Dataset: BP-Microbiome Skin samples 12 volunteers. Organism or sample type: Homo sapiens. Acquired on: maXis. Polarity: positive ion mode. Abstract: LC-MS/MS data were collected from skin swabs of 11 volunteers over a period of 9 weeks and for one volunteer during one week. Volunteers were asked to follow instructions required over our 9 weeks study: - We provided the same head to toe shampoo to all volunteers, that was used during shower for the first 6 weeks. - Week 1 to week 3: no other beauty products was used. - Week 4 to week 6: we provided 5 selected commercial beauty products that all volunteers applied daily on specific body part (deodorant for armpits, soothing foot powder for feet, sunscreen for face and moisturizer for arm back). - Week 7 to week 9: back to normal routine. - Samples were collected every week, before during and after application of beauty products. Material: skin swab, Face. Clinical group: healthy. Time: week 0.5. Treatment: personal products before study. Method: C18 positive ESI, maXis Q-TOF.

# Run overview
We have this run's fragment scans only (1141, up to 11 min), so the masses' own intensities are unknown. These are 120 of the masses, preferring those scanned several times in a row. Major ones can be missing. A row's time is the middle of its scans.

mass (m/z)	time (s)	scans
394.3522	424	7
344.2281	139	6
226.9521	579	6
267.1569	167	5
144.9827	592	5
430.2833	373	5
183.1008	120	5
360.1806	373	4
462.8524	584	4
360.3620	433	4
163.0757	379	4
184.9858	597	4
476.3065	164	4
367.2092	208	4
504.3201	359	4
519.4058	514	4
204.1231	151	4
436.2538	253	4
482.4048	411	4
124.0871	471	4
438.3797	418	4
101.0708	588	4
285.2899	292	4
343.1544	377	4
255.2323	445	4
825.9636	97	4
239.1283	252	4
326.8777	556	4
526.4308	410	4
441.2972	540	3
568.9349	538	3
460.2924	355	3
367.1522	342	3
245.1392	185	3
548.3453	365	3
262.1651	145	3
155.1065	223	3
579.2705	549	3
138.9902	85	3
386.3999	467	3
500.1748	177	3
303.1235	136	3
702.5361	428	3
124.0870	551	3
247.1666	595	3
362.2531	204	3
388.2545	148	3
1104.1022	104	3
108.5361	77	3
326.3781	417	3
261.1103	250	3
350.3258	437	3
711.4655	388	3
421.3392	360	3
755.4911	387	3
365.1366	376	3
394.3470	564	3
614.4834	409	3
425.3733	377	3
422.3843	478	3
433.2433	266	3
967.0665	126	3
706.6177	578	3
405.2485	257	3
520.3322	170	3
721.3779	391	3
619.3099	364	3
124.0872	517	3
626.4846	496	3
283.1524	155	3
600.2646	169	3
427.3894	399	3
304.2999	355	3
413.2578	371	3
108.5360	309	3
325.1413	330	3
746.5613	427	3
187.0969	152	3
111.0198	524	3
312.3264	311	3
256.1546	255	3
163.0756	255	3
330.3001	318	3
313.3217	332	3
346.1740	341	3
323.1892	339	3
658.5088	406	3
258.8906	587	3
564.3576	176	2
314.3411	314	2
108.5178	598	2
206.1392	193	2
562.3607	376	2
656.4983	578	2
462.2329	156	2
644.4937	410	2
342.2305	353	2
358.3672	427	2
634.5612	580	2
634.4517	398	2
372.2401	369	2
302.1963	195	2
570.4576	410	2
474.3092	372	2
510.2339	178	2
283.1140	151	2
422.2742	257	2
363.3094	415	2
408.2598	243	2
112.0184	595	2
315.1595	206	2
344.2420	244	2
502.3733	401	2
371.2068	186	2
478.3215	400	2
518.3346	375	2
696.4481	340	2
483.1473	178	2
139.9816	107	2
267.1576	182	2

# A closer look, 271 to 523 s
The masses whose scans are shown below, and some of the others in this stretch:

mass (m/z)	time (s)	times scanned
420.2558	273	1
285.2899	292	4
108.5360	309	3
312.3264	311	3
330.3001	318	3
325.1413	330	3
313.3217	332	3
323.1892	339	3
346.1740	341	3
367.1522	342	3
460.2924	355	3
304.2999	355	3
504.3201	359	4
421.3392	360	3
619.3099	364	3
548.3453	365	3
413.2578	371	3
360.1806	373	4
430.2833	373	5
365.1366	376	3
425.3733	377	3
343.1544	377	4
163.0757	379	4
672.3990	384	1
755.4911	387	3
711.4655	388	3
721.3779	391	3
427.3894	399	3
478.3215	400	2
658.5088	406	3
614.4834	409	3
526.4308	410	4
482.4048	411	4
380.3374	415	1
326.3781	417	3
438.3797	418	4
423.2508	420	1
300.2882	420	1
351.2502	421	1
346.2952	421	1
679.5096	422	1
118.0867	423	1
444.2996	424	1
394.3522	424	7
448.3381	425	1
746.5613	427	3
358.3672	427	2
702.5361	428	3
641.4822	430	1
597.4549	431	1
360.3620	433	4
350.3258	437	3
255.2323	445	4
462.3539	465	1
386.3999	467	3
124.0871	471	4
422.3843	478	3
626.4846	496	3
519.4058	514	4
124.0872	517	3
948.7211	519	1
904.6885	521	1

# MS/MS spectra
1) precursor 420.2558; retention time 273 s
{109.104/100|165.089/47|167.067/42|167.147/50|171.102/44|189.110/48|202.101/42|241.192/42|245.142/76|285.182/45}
Best ion formula, uncertain: C24H38NO3S+. This spectrum alone may not be enough to confirm it. Much of the strong signal is not assigned to this ion.

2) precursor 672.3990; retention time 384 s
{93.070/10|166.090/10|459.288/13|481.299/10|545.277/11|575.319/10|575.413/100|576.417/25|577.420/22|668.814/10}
By mass alone: 93.070 C7H9+.

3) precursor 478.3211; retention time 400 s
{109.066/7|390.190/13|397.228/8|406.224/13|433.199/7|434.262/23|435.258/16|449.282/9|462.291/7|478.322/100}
Best ion formula, uncertain: C33H40N3+.

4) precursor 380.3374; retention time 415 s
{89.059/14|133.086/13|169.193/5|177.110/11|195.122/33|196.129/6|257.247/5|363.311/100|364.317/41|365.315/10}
Mass differences fit NH3 to 363.311. Tentatively 3,6,9,12-Tetraoxatetracosan-1-ol, CCCCCCCCCCCCOCCOCCOCCOCCO or a related isomer (C20H42O5, [M+NH4]+). A better scan would help confirm this.

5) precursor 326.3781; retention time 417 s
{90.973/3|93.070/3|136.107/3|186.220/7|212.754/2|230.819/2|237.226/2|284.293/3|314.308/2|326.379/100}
Best ion formula, uncertain: C22H48N+.

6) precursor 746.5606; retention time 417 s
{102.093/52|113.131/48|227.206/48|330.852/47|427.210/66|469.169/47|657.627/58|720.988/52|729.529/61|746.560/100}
Mass differences fit NH3 to 729.529. Best ion formula, uncertain: C37H80NO13+. A better scan would help confirm this. Much of the strong signal is not assigned to this ion.

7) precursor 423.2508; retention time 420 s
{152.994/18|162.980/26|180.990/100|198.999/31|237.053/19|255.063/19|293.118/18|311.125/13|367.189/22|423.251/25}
Mass differences fit C4H8 to 367.189. [M+H]+ of C20H39O7P, probably dibutyl 2-dibutoxyphosphorylbutanedioate, CCCCOC(=O)CC(C(=O)OCCCC)P(=O)(OCCCC)OCCCC.
Chance of each structure for C20H39O7P [M+H]+: dibutyl 2-dibutoxyphosphorylbutanedioate, CCCCOC(=O)CC(C(=O)OCCCC)P(=O)(OCCCC)OCCCC, p=74%; none of these, p=26%

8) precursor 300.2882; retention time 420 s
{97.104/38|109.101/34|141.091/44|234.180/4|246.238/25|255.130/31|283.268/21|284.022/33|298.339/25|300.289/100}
Best ion formula, uncertain: C18H38NO2+. A better scan would help confirm this.

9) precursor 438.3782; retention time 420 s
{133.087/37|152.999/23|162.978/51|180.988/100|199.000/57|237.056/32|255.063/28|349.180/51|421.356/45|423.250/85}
Ion formula C23H52NO6+; adduct and structure open. A better scan would help confirm this. Much of the strong signal is not assigned to this ion.

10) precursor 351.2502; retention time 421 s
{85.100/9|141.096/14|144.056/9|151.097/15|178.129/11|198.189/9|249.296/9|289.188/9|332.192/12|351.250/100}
Best ion formula, uncertain: C19H36NaO4+. Another ion of the same compound would help confirm this.

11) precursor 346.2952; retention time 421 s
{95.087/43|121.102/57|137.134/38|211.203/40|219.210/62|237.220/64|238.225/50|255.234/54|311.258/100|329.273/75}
Mass differences fit H2O + NH3 to 311.258, C3H9NO2 to 255.234. Best ion formula, uncertain: C19H40NO4+.

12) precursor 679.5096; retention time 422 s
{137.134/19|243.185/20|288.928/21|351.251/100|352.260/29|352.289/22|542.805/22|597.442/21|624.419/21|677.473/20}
Best ion formula, uncertain: C38H72NaO8+. Another ion of the same compound would help confirm this. Much of the strong signal is not assigned to this ion.

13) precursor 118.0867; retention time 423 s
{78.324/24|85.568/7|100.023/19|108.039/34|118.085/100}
Best ion formula, uncertain: C5H12NO2+. A better scan would help confirm this.

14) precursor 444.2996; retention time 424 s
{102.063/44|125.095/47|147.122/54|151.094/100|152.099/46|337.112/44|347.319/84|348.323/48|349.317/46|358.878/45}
Ion formula C20H46NO7S+; adduct and structure open. A better scan would help confirm this. Much of the strong signal is not assigned to this ion.

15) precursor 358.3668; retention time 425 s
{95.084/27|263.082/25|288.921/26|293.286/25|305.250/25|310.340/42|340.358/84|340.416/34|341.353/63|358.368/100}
Mass differences fit H2O to 340.358. Best ion formula, uncertain: C22H48NO2+. A better scan would help confirm this. Much of the strong signal is not assigned to this ion.

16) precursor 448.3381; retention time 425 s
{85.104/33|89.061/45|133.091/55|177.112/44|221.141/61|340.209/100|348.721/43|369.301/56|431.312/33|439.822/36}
Mass differences fit NH3 to 431.312. By mass alone: 89.061 C4H9O2+. Often a marker: 89.061 (polyethylene glycol unit); isomers are possible.

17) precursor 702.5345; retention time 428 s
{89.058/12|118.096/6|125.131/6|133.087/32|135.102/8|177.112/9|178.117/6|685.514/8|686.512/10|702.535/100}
Best ion formula, uncertain: C35H76NO12+.
Chance of each structure for C35H72O12 [M+NH4]+: CCCCCCCCCCCCCOCCOCCOCCOCCOCCOCCOCCOCCOCCOCCOCCO, p=19%; CC(C)CCCCCCCCCCOCCOCCOCCOCCOCCOCCOCCOCCOCCOCCOCCO, p=5%; none of these, p=76%

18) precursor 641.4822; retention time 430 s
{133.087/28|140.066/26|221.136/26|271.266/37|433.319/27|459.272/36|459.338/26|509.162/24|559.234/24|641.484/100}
Best ion formula, uncertain: C33H69O11+. A better scan would help confirm this. Much of the strong signal is not assigned to this ion.

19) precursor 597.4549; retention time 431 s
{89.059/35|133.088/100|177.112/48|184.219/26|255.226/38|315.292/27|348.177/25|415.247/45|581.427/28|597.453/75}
Best ion formula, uncertain: C31H65O10+. Much of the strong signal is not assigned to this ion.

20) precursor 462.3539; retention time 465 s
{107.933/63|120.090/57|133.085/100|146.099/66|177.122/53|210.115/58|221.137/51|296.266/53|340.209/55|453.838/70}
Unassigned.

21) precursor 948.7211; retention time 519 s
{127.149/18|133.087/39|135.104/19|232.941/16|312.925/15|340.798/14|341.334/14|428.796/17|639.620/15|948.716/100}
By mass alone: 127.149 C9H19+.

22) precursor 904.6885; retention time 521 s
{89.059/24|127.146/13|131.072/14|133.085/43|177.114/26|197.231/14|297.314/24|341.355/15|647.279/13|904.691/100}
By mass alone: 89.059 C4H9O2+. Often a marker: 89.059 (polyethylene glycol unit); isomers are possible.

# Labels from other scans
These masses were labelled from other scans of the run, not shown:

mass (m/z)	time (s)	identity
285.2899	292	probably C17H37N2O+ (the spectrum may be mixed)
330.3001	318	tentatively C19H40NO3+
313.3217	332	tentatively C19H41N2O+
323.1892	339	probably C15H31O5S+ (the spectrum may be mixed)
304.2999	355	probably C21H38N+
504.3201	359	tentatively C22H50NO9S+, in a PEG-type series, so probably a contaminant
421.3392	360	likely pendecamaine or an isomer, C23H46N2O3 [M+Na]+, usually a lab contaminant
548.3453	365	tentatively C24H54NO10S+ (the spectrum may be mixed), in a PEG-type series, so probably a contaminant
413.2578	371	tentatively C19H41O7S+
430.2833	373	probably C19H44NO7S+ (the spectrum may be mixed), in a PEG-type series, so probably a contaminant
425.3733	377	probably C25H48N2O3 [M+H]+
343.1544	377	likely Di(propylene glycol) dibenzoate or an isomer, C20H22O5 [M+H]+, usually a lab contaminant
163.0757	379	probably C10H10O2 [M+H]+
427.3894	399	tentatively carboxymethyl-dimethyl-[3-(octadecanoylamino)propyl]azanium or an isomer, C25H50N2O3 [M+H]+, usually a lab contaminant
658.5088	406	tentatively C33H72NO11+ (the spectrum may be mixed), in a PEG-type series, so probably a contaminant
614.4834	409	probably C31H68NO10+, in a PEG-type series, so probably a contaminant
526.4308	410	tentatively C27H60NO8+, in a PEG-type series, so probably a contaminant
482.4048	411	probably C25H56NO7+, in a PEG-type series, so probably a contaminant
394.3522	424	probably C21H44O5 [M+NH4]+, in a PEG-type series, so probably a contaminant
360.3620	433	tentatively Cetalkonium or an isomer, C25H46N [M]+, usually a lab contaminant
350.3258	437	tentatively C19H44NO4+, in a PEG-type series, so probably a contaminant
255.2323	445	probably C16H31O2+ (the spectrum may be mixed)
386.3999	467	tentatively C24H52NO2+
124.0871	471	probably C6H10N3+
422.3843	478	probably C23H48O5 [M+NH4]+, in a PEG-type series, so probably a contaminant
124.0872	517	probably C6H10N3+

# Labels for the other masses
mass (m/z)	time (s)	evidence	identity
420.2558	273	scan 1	tentatively C24H38NO3S+ (the spectrum may be mixed)
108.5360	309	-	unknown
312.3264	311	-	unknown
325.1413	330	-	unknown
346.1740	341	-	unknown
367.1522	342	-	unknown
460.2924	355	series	likely an ethoxylated polymer, one of a series with steps of C2H4O
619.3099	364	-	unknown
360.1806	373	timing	probably [M+NH4]+ of the molecule that gives 343.1544 (likely Di(propylene glycol) dibenzoate or an isomer), usually a lab contaminant
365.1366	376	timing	probably [M+Na]+ of the molecule that gives 343.1544 (likely Di(propylene glycol) dibenzoate or an isomer), usually a lab contaminant
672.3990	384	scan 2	unknown
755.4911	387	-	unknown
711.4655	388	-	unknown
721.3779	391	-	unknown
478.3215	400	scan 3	tentatively C33H40N3+
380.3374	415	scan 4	tentatively 3,6,9,12-Tetraoxatetracosan-1-ol or an isomer, C20H42O5 [M+NH4]+, usually a lab contaminant
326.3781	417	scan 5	tentatively C22H48N+
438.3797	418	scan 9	probably C23H52NO6+ (the spectrum may be mixed), in a PEG-type series, so probably a contaminant
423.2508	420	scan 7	likely dibutyl 2-dibutoxyphosphorylbutanedioate, C20H39O7P [M+H]+, usually a lab contaminant
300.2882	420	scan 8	tentatively C18H38NO2+
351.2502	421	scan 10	tentatively C19H36NaO4+
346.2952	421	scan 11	tentatively C19H40NO4+
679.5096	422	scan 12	tentatively C38H72NaO8+ (the spectrum may be mixed)
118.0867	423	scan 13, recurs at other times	tentatively C5H12NO2+ (perhaps background, or a peak's tail)
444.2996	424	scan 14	probably C20H46NO7S+ (the spectrum may be mixed)
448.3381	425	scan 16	unknown
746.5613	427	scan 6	tentatively C37H80NO13+ (the spectrum may be mixed)
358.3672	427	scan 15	tentatively C22H48NO2+ (the spectrum may be mixed)
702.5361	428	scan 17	tentatively C35H76NO12+
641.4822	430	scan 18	tentatively C33H69O11+ (the spectrum may be mixed), in a PEG-type series, so probably a contaminant
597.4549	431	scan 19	tentatively C31H65O10+ (the spectrum may be mixed), in a PEG-type series, so probably a contaminant
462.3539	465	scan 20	unknown
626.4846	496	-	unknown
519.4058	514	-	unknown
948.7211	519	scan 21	unknown
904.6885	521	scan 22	unknown

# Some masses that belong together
- At 377 s, 3 masses probably come from one molecule, likely Di(propylene glycol) dibenzoate or an isomer (C20H22O5), usually a lab contaminant: 343.1544 [M+H]+, 365.1366 [M+Na]+ and 360.1806 [M+NH4]+.